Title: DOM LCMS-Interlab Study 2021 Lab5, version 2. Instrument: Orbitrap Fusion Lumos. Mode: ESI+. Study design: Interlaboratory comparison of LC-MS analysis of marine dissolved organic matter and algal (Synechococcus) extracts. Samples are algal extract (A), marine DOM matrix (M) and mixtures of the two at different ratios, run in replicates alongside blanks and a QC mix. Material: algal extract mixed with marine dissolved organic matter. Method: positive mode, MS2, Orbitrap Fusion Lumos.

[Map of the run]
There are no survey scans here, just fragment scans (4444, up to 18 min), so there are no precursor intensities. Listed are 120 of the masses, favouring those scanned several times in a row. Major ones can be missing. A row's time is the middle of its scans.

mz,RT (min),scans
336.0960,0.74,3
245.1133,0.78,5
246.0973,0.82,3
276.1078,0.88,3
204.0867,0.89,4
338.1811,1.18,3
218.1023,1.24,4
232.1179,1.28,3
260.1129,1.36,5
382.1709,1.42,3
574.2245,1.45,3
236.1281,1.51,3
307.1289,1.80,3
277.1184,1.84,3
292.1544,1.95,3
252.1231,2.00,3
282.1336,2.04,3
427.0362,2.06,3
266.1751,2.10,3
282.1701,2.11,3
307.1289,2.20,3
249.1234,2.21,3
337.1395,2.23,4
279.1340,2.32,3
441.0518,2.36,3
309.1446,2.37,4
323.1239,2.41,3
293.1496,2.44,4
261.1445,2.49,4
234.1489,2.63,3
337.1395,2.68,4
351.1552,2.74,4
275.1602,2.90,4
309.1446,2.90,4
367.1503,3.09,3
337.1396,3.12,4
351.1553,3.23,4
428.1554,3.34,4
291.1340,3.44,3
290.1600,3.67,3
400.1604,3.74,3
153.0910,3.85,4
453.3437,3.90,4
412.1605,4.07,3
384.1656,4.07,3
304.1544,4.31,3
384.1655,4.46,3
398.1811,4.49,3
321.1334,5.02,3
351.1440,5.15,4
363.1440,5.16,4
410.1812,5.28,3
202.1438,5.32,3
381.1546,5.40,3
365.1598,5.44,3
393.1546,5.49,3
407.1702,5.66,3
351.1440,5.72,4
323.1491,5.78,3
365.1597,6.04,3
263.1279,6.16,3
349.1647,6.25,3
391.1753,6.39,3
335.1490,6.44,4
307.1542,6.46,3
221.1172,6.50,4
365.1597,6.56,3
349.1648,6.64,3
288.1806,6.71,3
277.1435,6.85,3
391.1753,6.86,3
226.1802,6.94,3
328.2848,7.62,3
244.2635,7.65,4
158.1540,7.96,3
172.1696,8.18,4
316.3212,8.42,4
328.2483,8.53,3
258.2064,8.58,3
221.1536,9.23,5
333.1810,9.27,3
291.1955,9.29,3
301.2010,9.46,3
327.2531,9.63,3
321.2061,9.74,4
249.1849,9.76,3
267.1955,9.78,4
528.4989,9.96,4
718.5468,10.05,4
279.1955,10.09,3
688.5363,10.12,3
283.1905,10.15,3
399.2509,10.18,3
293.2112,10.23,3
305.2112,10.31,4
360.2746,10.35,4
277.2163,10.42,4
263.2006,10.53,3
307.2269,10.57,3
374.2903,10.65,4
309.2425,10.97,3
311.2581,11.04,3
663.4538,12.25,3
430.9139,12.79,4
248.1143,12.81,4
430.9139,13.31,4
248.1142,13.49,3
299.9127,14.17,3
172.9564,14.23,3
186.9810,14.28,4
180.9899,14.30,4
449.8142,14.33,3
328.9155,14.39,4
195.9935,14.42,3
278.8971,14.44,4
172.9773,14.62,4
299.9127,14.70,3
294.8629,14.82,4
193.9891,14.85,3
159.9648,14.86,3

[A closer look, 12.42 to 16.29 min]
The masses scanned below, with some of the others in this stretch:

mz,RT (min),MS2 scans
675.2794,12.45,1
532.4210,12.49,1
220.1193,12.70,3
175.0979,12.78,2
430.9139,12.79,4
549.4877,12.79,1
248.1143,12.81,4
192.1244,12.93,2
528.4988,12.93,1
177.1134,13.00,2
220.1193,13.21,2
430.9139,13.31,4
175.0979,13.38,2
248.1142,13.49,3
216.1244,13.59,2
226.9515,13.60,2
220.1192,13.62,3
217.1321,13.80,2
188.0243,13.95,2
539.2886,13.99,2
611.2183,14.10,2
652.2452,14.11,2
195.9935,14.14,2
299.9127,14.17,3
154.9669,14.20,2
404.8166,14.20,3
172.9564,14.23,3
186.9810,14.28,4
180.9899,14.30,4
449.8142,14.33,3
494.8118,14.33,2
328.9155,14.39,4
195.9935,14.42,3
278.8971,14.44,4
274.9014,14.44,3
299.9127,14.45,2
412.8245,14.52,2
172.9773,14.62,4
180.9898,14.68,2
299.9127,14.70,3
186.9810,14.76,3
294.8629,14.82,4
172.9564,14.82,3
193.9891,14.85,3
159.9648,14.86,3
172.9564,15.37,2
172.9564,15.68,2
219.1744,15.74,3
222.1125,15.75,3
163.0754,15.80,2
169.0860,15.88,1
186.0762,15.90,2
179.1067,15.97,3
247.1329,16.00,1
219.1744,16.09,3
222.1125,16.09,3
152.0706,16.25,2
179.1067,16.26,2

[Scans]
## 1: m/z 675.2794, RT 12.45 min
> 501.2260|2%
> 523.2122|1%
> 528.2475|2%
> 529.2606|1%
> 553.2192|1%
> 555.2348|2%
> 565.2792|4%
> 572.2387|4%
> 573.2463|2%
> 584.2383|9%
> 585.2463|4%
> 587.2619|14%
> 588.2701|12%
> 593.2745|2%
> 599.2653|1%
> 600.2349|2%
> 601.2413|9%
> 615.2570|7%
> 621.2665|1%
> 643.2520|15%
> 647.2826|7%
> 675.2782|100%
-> Ion C37H40N4NaO7+, likely [M+Na]+ of C37H40N4O7; structure open. Likely class: Tetrapyrroles and derivatives.
Chance of each structure for C37H40N4O7 [M+Na]+: C=Cc1c(C)c2cc3nc(c4c5nc(cc6[nH]c(cc1[nH]2)c(C)c6CC)C(C)=C5C(=O)OC4(OC)C(=O)OC)C(CCC(=O)OC)C3C: 0.16; C=Cc1c(C)c2cc3nc(c(C(=O)C(=O)OC)c4nc(cc5[nH]c(cc1[nH]2)c(C)c5CC)C(C)=C4C(=O)OC)C(CCC(=O)OC)C3C (in silico): 0.04; other: 0.80
Assigned peaks: 675.2782 C37H40N4NaO7+ (precursor); 647.2826 C36H40N4NaO6+ (CO lost); 643.2520 C36H36N4NaO6+ (CH4O lost); 621.2665 C34H38N4NaO6+ (C3H2O lost); 615.2570 C35H36N4NaO5+ (C2H4O2 lost); 601.2413 C34H34N4NaO5+ (C3H6O2 lost); 600.2349 C36H35NNaO6+ (CH5N3O lost); 599.2653 C37H35N4O4+; 593.2745 C35H37N4O5+ (C2H3NaO2 lost); 587.2619 C34H36N4NaO4+ (C3H4O3 lost); 585.2463 C34H34N4NaO4+ (C3H6O3 lost); 573.2463 C33H34N4NaO4+; 565.2792 C34H37N4O4+; 529.2606 C36H35NO3+•; 528.2475 C31H34N3O5+; 523.2122 C34H27N4O2+

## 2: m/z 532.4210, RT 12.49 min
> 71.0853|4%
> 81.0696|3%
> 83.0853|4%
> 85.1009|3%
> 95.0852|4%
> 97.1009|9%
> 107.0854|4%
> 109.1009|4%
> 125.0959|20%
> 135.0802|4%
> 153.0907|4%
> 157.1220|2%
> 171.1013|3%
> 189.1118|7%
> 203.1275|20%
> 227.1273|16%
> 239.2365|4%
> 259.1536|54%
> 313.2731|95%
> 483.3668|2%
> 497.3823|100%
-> Ion C29H58NO7+, likely [M+NH4]+ of C29H54O7; structure open. Likely class: Glycerolipids.
Chance of each structure for C29H54O7 [M+NH4]+: CCCCCCCCCCCCCCCC(=O)OCC(CO)OC(=O)CCCCCCCC(=O)OC (in silico): 0.05; CCCCCCCCCCCCCCCC(=O)OC(CO)COC(=O)CCCCCCCC(=O)OC (in silico): 0.05; other: 0.90
Assigned peaks: 497.3823 C29H53O6+ (H2O + NH3 lost); 313.2731 C19H37O3+; 259.1536 C13H23O5+; 227.1273 C12H19O4+; 203.1275 C10H19O4+; 189.1118 C9H17O4+; 153.0907 C9H13O2+; 125.0959 C8H13O+; 97.1009 C7H13+; 95.0852 C7H11+; 71.0853 C5H11+

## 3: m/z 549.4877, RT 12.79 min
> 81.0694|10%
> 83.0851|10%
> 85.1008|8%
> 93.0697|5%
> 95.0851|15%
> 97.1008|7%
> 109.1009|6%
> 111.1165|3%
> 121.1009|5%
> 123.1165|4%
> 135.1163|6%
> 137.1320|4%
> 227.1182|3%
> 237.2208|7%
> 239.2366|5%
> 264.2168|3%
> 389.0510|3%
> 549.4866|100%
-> Composition C35H65O4+; not identified further. Likely class: Glycerolipids.
Assigned peaks: 549.4866 C35H65O4+ (precursor); 239.2366 C16H31O+; 237.2208 C16H29O+; 137.1320 C10H17+; 135.1163 C10H15+; 123.1165 C9H15+; 121.1009 C9H13+; 111.1165 C8H15+; 109.1009 C8H13+; 97.1008 C7H13+; 95.0851 C7H11+; 93.0697 C7H9+; 85.1008 C6H13+; 83.0851 C6H11+; 81.0694 C6H9+

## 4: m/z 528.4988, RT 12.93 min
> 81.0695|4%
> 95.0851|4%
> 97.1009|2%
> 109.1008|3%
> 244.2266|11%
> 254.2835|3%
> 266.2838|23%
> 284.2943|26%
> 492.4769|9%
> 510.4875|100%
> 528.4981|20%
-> Ion C32H66NO4+, likely [M+H]+ of C32H65NO4; structure open. Likely class: Sphingolipids.
Assigned peaks: 528.4981 C32H66NO4+ (precursor); 510.4875 C32H64NO3+ (H2O lost); 492.4769 C32H62NO2+ (2 H2O lost); 284.2943 C18H38NO+; 266.2838 C18H36N+; 244.2266 C14H30NO2+; 95.0851 C7H11+; 81.0695 C6H9+

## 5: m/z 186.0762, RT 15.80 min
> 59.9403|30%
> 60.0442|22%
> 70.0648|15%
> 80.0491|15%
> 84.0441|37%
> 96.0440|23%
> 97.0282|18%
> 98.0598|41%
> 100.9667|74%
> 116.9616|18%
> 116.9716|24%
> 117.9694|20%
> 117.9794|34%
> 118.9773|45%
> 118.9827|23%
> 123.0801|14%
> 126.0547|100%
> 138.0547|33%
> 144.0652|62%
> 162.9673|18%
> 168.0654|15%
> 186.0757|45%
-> Composition C8H12NO4+; not identified further.
Chance of each structure for C8H13NO5 [M+H-H2O]+: CC(=O)NC1C2OCC(O2)C(O)C1O: 0.12; other: 0.88
Assigned peaks: 186.0757 C8H12NO4+ (precursor); 168.0654 C8H10NO3+ (H2O lost); 144.0652 C6H10NO3+ (C2H2O lost); 138.0547 C7H8NO2+ (CH4O2 lost); 126.0547 C6H8NO2+ (C2H4O2 lost); 98.0598 C5H8NO+ (C3H4O3 lost); 97.0282 C5H5O2+ (C3H7NO2 lost); 96.0440 C5H6NO+ (C3H6O3 lost); 84.0441 C4H6NO+; 80.0491 C5H6N+; 70.0648 C4H8N+; 60.0442 C2H6NO+

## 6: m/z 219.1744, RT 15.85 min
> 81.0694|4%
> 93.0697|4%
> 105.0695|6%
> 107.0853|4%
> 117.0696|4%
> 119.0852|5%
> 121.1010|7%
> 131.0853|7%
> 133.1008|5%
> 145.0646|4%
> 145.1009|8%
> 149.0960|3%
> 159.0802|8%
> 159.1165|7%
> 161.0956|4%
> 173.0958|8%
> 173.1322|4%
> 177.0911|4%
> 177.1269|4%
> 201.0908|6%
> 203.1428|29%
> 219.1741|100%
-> Composition C15H23O+; not identified further.
Assigned peaks: 219.1741 C15H23O+ (precursor); 203.1428 C14H19O+ (CH4 lost); 177.1269 C12H17O+ (C3H6 lost); 173.1322 C13H17+ (C2H6O lost); 161.0956 C11H13O+ (C4H10 lost); 159.1165 C12H15+ (C3H8O lost); 149.0960 C10H13O+ (C5H10 lost); 145.1009 C11H13+ (C4H10O lost); 133.1008 C10H13+ (C5H10O lost); 131.0853 C10H11+ (C5H12O lost); 121.1010 C9H13+ (C6H10O lost); 119.0852 C9H11+; 117.0696 C9H9+; 107.0853 C8H11+; 105.0695 C8H9+; 93.0697 C7H9+; 81.0694 C6H9+

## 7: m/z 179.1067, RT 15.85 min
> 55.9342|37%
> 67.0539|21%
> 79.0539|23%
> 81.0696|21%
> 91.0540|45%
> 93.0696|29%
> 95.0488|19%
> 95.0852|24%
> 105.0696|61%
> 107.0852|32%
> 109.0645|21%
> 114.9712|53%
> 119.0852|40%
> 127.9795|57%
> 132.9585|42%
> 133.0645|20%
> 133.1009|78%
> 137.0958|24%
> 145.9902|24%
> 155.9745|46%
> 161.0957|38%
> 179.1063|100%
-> Composition C11H15O2+; not identified further.
Assigned peaks: 179.1063 C11H15O2+ (precursor); 161.0957 C11H13O+ (H2O lost); 137.0958 C9H13O+ (C2H2O lost); 133.1009 C10H13+ (CH2O2 lost); 133.0645 C9H9O+ (C2H6O lost); 119.0852 C9H11+ (C2H4O2 lost); 109.0645 C7H9O+ (C4H6O lost); 107.0852 C8H11+ (C3H4O2 lost); 105.0696 C8H9+ (C3H6O2 lost); 95.0852 C7H11+ (C4H4O2 lost); 95.0488 C6H7O+ (C5H8O lost); 93.0696 C7H9+ (C4H6O2 lost); 91.0540 C7H7+ (C4H8O2 lost); 81.0696 C6H9+ (C5H6O2 lost); 79.0539 C6H7+; 67.0539 C5H7+

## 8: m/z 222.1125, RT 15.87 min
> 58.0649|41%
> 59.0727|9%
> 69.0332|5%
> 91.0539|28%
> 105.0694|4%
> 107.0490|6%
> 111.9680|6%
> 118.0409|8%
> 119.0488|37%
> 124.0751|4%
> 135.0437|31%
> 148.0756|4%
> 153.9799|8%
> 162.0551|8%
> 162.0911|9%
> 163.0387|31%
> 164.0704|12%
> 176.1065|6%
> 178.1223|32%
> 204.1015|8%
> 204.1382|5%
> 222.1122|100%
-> Composition C12H16NO3+; not identified further.
Assigned peaks: 222.1122 C12H16NO3+ (precursor); 204.1015 C12H14NO2+ (H2O lost); 178.1223 C11H16NO+ (CO2 lost); 176.1065 C11H14NO+ (CH2O2 lost); 164.0704 C9H10NO2+ (C3H6O lost); 163.0387 C9H7O3+ (C3H9N lost); 162.0911 C10H12NO+ (C2H4O2 lost); 162.0551 C9H8NO2+ (C3H8O lost); 148.0756 C9H10NO+ (C3H6O2 lost); 135.0437 C8H7O2+ (C4H9NO lost); 124.0751 C7H10NO+ (C5H6O2 lost); 119.0488 C8H7O+; 118.0409 C8H6O+•; 107.0490 C7H7O+; 105.0694 C8H9+; 91.0539 C7H7+; 69.0332 C4H5O+; 58.0649 C3H8N+

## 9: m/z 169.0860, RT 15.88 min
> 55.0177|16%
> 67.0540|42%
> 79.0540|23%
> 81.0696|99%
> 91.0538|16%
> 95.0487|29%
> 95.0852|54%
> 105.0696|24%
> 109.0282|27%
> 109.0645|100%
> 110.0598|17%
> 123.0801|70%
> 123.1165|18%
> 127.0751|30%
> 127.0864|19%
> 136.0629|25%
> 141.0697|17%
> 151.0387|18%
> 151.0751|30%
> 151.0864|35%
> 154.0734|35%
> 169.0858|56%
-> Formula C9H12O3 ([M+H]+), rings plus double bonds: 4. No structure assigned.
Assigned peaks: 169.0858 C9H13O3+ (precursor); 151.0751 C9H11O2+ (H2O lost); 127.0751 C7H11O2+ (C2H2O lost); 123.0801 C8H11O+ (CH2O2 lost); 109.0645 C7H9O+ (C2H4O2 lost); 109.0282 C6H5O2+ (C3H8O lost); 105.0696 C8H9+ (CH2O2 + H2O lost); 95.0852 C7H11+ (C2H2O3 lost); 95.0487 C6H7O+ (C3H6O2 lost); 91.0538 C7H7+ (C2H6O3 lost); 81.0696 C6H9+ (C3H4O3 lost); 79.0540 C6H7+ (C3H6O3 lost); 67.0540 C5H7+; 55.0177 C3H3O+

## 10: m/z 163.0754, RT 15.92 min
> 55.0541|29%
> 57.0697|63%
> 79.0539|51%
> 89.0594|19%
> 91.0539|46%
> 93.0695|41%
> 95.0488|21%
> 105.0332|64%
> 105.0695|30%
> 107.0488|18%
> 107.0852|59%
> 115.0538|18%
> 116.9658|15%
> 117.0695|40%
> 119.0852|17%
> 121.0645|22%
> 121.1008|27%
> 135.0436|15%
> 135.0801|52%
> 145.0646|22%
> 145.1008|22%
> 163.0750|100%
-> Composition C10H11O2+; not identified further.
Assigned peaks: 163.0750 C10H11O2+ (precursor); 145.0646 C10H9O+ (H2O lost); 135.0801 C9H11O+ (CO lost); 135.0436 C8H7O2+ (C2H4 lost); 121.0645 C8H9O+ (C2H2O lost); 119.0852 C9H11+ (CO2 lost); 117.0695 C9H9+ (CH2O2 lost); 115.0538 C9H7+ (CH4O2 lost); 107.0852 C8H11+ (C2O2 lost); 107.0488 C7H7O+ (C3H4O lost); 105.0695 C8H9+ (C2H2O2 lost); 105.0332 C7H5O+ (C3H6O lost); 95.0488 C6H7O+ (C4H4O lost); 93.0695 C7H9+ (C3H2O2 lost); 91.0539 C7H7+ (C3H4O2 lost); 79.0539 C6H7+ (C4H4O2 lost); 55.0541 C4H7+

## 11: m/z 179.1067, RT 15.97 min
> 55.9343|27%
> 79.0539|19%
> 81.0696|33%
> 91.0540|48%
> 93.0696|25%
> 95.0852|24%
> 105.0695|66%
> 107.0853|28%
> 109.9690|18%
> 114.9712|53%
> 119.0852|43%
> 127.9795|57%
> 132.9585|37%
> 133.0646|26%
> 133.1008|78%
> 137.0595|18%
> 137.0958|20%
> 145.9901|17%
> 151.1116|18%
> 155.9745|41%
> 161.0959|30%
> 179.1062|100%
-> Composition C11H15O2+; not identified further.
Assigned peaks: 179.1062 C11H15O2+ (precursor); 161.0959 C11H13O+ (H2O lost); 151.1116 C10H15O+ (CO lost); 137.0958 C9H13O+ (C2H2O lost); 137.0595 C8H9O2+ (C3H6 lost); 133.1008 C10H13+ (CH2O2 lost); 133.0646 C9H9O+ (C2H6O lost); 119.0852 C9H11+ (C2H4O2 lost); 107.0853 C8H11+ (C3H4O2 lost); 105.0695 C8H9+ (C3H6O2 lost); 95.0852 C7H11+ (C4H4O2 lost); 93.0696 C7H9+ (C4H6O2 lost); 91.0540 C7H7+ (C4H8O2 lost); 81.0696 C6H9+ (C5H6O2 lost); 79.0539 C6H7+

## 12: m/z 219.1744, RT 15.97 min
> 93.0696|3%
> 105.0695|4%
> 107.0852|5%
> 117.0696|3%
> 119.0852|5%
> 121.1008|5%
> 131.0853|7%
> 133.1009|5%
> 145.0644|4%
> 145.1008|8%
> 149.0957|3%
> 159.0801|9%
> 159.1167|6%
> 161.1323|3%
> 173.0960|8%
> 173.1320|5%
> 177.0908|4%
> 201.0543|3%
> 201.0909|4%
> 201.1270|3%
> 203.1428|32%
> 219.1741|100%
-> Composition C15H23O+; not identified further.
Assigned peaks: 219.1741 C15H23O+ (precursor); 203.1428 C14H19O+ (CH4 lost); 173.1320 C13H17+ (C2H6O lost); 161.1323 C12H17+ (C3H6O lost); 159.1167 C12H15+ (C3H8O lost); 149.0957 C10H13O+ (C5H10 lost); 145.1008 C11H13+ (C4H10O lost); 133.1009 C10H13+ (C5H10O lost); 131.0853 C10H11+ (C5H12O lost); 121.1008 C9H13+ (C6H10O lost); 119.0852 C9H11+; 117.0696 C9H9+; 107.0852 C8H11+; 105.0695 C8H9+; 93.0696 C7H9+

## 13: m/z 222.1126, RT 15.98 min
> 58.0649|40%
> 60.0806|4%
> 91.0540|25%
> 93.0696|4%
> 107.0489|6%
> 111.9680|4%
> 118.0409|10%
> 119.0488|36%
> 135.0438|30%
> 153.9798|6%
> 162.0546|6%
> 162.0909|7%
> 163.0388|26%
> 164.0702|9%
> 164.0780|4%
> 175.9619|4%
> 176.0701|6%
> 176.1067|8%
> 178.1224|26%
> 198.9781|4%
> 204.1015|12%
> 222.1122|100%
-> Composition C12H16NO3+; not identified further.
Assigned peaks: 222.1122 C12H16NO3+ (precursor); 204.1015 C12H14NO2+ (H2O lost); 178.1224 C11H16NO+ (CO2 lost); 176.1067 C11H14NO+ (CH2O2 lost); 176.0701 C10H10NO2+ (C2H6O lost); 164.0702 C9H10NO2+ (C3H6O lost); 163.0388 C9H7O3+ (C3H9N lost); 162.0909 C10H12NO+ (C2H4O2 lost); 162.0546 C9H8NO2+ (C3H8O lost); 135.0438 C8H7O2+ (C4H9NO lost); 119.0488 C8H7O+; 118.0409 C8H6O+•; 107.0489 C7H7O+; 93.0696 C7H9+; 91.0540 C7H7+; 60.0806 C3H10N+; 58.0649 C3H8N+

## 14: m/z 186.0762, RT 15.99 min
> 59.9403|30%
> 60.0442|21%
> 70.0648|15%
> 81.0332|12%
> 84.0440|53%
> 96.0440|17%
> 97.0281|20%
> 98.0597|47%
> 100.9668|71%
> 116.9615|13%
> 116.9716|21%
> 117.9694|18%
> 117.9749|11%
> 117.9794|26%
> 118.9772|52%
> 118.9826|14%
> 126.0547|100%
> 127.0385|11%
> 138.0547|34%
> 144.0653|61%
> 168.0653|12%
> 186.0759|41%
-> Composition C8H12NO4+; not identified further.
Chance of each structure for C8H13NO5 [M+H-H2O]+: CC(=O)NC1C2OCC(O2)C(O)C1O: 0.12; other: 0.88
Assigned peaks: 186.0759 C8H12NO4+ (precursor); 168.0653 C8H10NO3+ (H2O lost); 144.0653 C6H10NO3+ (C2H2O lost); 138.0547 C7H8NO2+ (CH4O2 lost); 127.0385 C6H7O3+ (C2H5NO lost); 126.0547 C6H8NO2+ (C2H4O2 lost); 98.0597 C5H8NO+ (C3H4O3 lost); 97.0281 C5H5O2+ (C3H7NO2 lost); 96.0440 C5H6NO+ (C3H6O3 lost); 84.0440 C4H6NO+; 81.0332 C5H5O+; 70.0648 C4H8N+; 60.0442 C2H6NO+

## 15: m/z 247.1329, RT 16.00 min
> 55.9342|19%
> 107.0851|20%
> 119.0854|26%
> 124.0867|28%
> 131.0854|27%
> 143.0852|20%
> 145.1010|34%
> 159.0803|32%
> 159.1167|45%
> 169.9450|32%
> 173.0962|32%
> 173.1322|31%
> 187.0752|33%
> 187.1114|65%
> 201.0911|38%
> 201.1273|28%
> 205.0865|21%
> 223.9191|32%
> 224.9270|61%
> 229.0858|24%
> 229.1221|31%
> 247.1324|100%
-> Composition C15H19O3+; not identified further.
Assigned peaks: 247.1324 C15H19O3+ (precursor); 229.1221 C15H17O2+ (H2O lost); 201.1273 C14H17O+ (CH2O2 lost); 201.0911 C13H13O2+ (C2H6O lost); 187.1114 C13H15O+ (C2H4O2 lost); 187.0752 C12H11O2+ (C3H8O lost); 173.1322 C13H17+ (C2H2O3 lost); 173.0962 C12H13O+ (C3H6O2 lost); 159.1167 C12H15+ (C3H4O3 lost); 159.0803 C11H11O+ (C4H8O2 lost); 145.1010 C11H13+; 143.0852 C11H11+; 131.0854 C10H11+; 119.0854 C9H11+; 107.0851 C8H11+

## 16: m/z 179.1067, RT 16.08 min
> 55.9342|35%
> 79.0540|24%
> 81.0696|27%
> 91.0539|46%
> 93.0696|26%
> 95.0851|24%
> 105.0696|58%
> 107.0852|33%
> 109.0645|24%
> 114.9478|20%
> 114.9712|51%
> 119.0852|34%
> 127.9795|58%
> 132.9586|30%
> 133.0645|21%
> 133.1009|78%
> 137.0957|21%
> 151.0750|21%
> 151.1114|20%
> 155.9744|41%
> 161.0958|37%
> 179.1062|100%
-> Composition C11H15O2+; not identified further.
Assigned peaks: 179.1062 C11H15O2+ (precursor); 161.0958 C11H13O+ (H2O lost); 151.1114 C10H15O+ (CO lost); 151.0750 C9H11O2+ (C2H4 lost); 137.0957 C9H13O+ (C2H2O lost); 133.1009 C10H13+ (CH2O2 lost); 133.0645 C9H9O+ (C2H6O lost); 119.0852 C9H11+ (C2H4O2 lost); 109.0645 C7H9O+ (C4H6O lost); 107.0852 C8H11+ (C3H4O2 lost); 105.0696 C8H9+ (C3H6O2 lost); 95.0851 C7H11+ (C4H4O2 lost); 93.0696 C7H9+ (C4H6O2 lost); 91.0539 C7H7+ (C4H8O2 lost); 81.0696 C6H9+ (C5H6O2 lost); 79.0540 C6H7+

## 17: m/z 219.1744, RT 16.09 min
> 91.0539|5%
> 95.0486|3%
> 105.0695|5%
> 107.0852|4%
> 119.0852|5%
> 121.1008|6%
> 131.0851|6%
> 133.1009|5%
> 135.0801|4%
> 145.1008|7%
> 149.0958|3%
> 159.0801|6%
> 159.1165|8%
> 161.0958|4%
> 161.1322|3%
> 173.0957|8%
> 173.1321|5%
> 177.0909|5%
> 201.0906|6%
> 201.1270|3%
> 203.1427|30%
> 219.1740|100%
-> Composition C15H23O+; not identified further.
Assigned peaks: 219.1740 C15H23O+ (precursor); 203.1427 C14H19O+ (CH4 lost); 173.1321 C13H17+ (C2H6O lost); 161.1322 C12H17+ (C3H6O lost); 161.0958 C11H13O+ (C4H10 lost); 159.1165 C12H15+ (C3H8O lost); 149.0958 C10H13O+ (C5H10 lost); 145.1008 C11H13+ (C4H10O lost); 135.0801 C9H11O+ (C6H12 lost); 133.1009 C10H13+ (C5H10O lost); 131.0851 C10H11+ (C5H12O lost); 121.1008 C9H13+ (C6H10O lost); 119.0852 C9H11+; 107.0852 C8H11+; 105.0695 C8H9+; 95.0486 C6H7O+; 91.0539 C7H7+

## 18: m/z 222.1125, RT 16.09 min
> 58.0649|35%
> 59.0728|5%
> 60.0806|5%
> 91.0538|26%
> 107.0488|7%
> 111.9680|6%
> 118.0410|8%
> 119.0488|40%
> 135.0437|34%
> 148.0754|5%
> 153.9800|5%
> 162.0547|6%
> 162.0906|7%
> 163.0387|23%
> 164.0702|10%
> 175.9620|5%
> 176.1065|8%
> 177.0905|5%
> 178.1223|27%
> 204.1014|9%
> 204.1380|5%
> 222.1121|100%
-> Composition C12H16NO3+; not identified further.
Assigned peaks: 222.1121 C12H16NO3+ (precursor); 204.1014 C12H14NO2+ (H2O lost); 178.1223 C11H16NO+ (CO2 lost); 177.0905 C11H13O2+ (CH3NO lost); 176.1065 C11H14NO+ (CH2O2 lost); 164.0702 C9H10NO2+ (C3H6O lost); 163.0387 C9H7O3+ (C3H9N lost); 162.0906 C10H12NO+ (C2H4O2 lost); 162.0547 C9H8NO2+ (C3H8O lost); 148.0754 C9H10NO+ (C3H6O2 lost); 135.0437 C8H7O2+ (C4H9NO lost); 119.0488 C8H7O+; 118.0410 C8H6O+•; 107.0488 C7H7O+; 91.0538 C7H7+; 60.0806 C3H10N+; 58.0649 C3H8N+

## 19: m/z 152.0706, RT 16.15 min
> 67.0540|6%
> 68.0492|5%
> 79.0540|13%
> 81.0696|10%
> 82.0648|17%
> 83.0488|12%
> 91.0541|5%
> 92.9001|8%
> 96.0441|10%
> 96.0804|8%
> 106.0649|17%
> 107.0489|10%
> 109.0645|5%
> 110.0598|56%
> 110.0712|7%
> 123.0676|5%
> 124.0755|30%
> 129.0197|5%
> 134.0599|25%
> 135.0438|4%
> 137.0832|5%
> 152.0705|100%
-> Composition C8H10NO2+; not identified further.
Assigned peaks: 152.0705 C8H10NO2+ (precursor); 135.0438 C8H7O2+ (NH3 lost); 134.0599 C8H8NO+ (H2O lost); 124.0755 C7H10NO+ (CO lost); 110.0598 C6H8NO+ (C2H2O lost); 109.0645 C7H9O+ (HNCO lost); 107.0489 C7H7O+ (CH3NO lost); 106.0649 C7H8N+ (CH2O2 lost); 96.0804 C6H10N+ (C2O2 lost); 96.0441 C5H6NO+ (C3H4O lost); 91.0541 C7H7+ (CH3NO2 lost); 83.0488 C5H7O+ (C3H3NO lost); 82.0648 C5H8N+ (C3H2O2 lost); 81.0696 C6H9+ (C2HNO2 lost); 79.0540 C6H7+ (C2H3NO2 lost); 68.0492 C4H6N+ (C4H4O2 lost); 67.0540 C5H7+ (C3H3NO2 lost)

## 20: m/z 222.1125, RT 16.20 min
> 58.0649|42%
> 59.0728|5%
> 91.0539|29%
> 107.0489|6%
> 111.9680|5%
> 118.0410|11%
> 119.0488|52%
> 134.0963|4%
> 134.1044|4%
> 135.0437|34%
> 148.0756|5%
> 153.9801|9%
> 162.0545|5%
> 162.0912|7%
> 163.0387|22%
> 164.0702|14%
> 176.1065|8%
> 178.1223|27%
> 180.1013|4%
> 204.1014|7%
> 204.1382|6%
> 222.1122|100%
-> Composition C12H16NO3+; not identified further.
Assigned peaks: 222.1122 C12H16NO3+ (precursor); 204.1014 C12H14NO2+ (H2O lost); 180.1013 C10H14NO2+ (C2H2O lost); 178.1223 C11H16NO+ (CO2 lost); 176.1065 C11H14NO+ (CH2O2 lost); 164.0702 C9H10NO2+ (C3H6O lost); 163.0387 C9H7O3+ (C3H9N lost); 162.0912 C10H12NO+ (C2H4O2 lost); 162.0545 C9H8NO2+ (C3H8O lost); 148.0756 C9H10NO+ (C3H6O2 lost); 135.0437 C8H7O2+ (C4H9NO lost); 134.0963 C9H12N+ (C3H4O3 lost); 119.0488 C8H7O+; 118.0410 C8H6O+•; 107.0489 C7H7O+; 91.0539 C7H7+; 58.0649 C3H8N+

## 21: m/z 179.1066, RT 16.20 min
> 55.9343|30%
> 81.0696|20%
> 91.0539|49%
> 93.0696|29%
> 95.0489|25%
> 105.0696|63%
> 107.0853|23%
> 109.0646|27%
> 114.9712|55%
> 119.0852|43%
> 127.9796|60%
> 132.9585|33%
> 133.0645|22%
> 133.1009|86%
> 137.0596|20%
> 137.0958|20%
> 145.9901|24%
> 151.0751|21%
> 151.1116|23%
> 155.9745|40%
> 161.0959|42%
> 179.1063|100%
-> Composition C11H15O2+; not identified further.
Assigned peaks: 179.1063 C11H15O2+ (precursor); 161.0959 C11H13O+ (H2O lost); 151.1116 C10H15O+ (CO lost); 151.0751 C9H11O2+ (C2H4 lost); 137.0958 C9H13O+ (C2H2O lost); 137.0596 C8H9O2+ (C3H6 lost); 133.1009 C10H13+ (CH2O2 lost); 133.0645 C9H9O+ (C2H6O lost); 119.0852 C9H11+ (C2H4O2 lost); 109.0646 C7H9O+ (C4H6O lost); 107.0853 C8H11+ (C3H4O2 lost); 105.0696 C8H9+ (C3H6O2 lost); 95.0489 C6H7O+ (C5H8O lost); 93.0696 C7H9+ (C4H6O2 lost); 91.0539 C7H7+ (C4H8O2 lost); 81.0696 C6H9+ (C5H6O2 lost)

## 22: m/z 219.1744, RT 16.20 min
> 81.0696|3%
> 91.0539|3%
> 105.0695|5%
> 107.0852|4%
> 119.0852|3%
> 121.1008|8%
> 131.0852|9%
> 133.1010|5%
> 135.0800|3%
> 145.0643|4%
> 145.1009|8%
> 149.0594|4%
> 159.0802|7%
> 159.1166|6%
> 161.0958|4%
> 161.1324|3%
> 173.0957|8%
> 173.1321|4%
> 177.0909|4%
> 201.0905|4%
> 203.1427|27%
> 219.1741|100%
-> Composition C15H23O+; not identified further.
Assigned peaks: 219.1741 C15H23O+ (precursor); 203.1427 C14H19O+ (CH4 lost); 173.1321 C13H17+ (C2H6O lost); 161.1324 C12H17+ (C3H6O lost); 161.0958 C11H13O+ (C4H10 lost); 159.1166 C12H15+ (C3H8O lost); 145.1009 C11H13+ (C4H10O lost); 135.0800 C9H11O+ (C6H12 lost); 133.1010 C10H13+ (C5H10O lost); 131.0852 C10H11+ (C5H12O lost); 121.1008 C9H13+ (C6H10O lost); 119.0852 C9H11+; 107.0852 C8H11+; 105.0695 C8H9+; 91.0539 C7H7+; 81.0696 C6H9+

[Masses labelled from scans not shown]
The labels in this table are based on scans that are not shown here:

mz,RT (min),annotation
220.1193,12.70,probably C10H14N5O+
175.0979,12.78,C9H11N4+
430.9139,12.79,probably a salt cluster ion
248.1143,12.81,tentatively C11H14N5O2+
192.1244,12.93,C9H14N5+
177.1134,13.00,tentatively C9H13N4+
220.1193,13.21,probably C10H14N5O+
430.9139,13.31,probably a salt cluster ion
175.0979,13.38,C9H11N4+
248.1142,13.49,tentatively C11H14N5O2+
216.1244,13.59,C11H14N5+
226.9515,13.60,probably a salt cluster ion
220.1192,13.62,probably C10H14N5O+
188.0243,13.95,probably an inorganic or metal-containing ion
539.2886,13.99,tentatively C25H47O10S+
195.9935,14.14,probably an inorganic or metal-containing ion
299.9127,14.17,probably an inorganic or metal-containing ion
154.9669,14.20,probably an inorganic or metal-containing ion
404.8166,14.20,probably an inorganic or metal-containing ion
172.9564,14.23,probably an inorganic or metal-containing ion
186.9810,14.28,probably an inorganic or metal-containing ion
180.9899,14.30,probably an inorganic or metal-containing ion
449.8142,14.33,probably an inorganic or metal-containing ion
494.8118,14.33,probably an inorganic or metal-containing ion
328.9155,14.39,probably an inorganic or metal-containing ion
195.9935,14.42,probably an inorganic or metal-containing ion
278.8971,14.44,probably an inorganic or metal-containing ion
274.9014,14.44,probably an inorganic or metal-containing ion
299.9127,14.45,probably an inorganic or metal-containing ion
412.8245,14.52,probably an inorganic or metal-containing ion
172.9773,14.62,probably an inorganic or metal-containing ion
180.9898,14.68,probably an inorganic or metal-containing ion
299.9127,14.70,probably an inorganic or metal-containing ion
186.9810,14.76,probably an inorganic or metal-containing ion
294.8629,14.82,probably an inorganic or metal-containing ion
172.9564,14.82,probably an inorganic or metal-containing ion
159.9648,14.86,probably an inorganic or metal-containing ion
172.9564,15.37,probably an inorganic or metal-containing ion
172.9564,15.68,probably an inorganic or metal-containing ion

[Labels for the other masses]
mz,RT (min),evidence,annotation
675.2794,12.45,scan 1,probably C37H40N4O7 [M+Na]+
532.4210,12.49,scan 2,probably C29H54O7 [M+NH4]+
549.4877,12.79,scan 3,C35H65O4+
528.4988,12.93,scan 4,probably C32H65NO4 [M+H]+
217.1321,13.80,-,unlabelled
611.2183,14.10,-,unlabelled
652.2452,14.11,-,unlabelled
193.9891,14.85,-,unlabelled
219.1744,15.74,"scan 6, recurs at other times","C15H23O+ (perhaps background, or a peak's tail)"
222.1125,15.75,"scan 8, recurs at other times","C12H16NO3+ (perhaps background, or a peak's tail)"
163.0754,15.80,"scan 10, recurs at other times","C10H11O2+ (perhaps background, or a peak's tail)"
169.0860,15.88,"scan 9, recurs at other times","probably C9H12O3 [M+H]+ (perhaps background, or a peak's tail)"
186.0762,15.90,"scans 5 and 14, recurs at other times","C8H12NO4+ (perhaps background, or a peak's tail)"
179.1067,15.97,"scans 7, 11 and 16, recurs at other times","C11H15O2+ (perhaps background, or a peak's tail)"
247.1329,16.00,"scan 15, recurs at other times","C15H19O3+ (perhaps background, or a peak's tail)"
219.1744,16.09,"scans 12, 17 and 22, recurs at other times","C15H23O+ (perhaps background, or a peak's tail)"
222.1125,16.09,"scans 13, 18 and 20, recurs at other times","C12H16NO3+ (perhaps background, or a peak's tail)"
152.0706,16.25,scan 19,C8H10NO2+
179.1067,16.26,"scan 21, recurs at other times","C11H15O2+ (perhaps background, or a peak's tail)"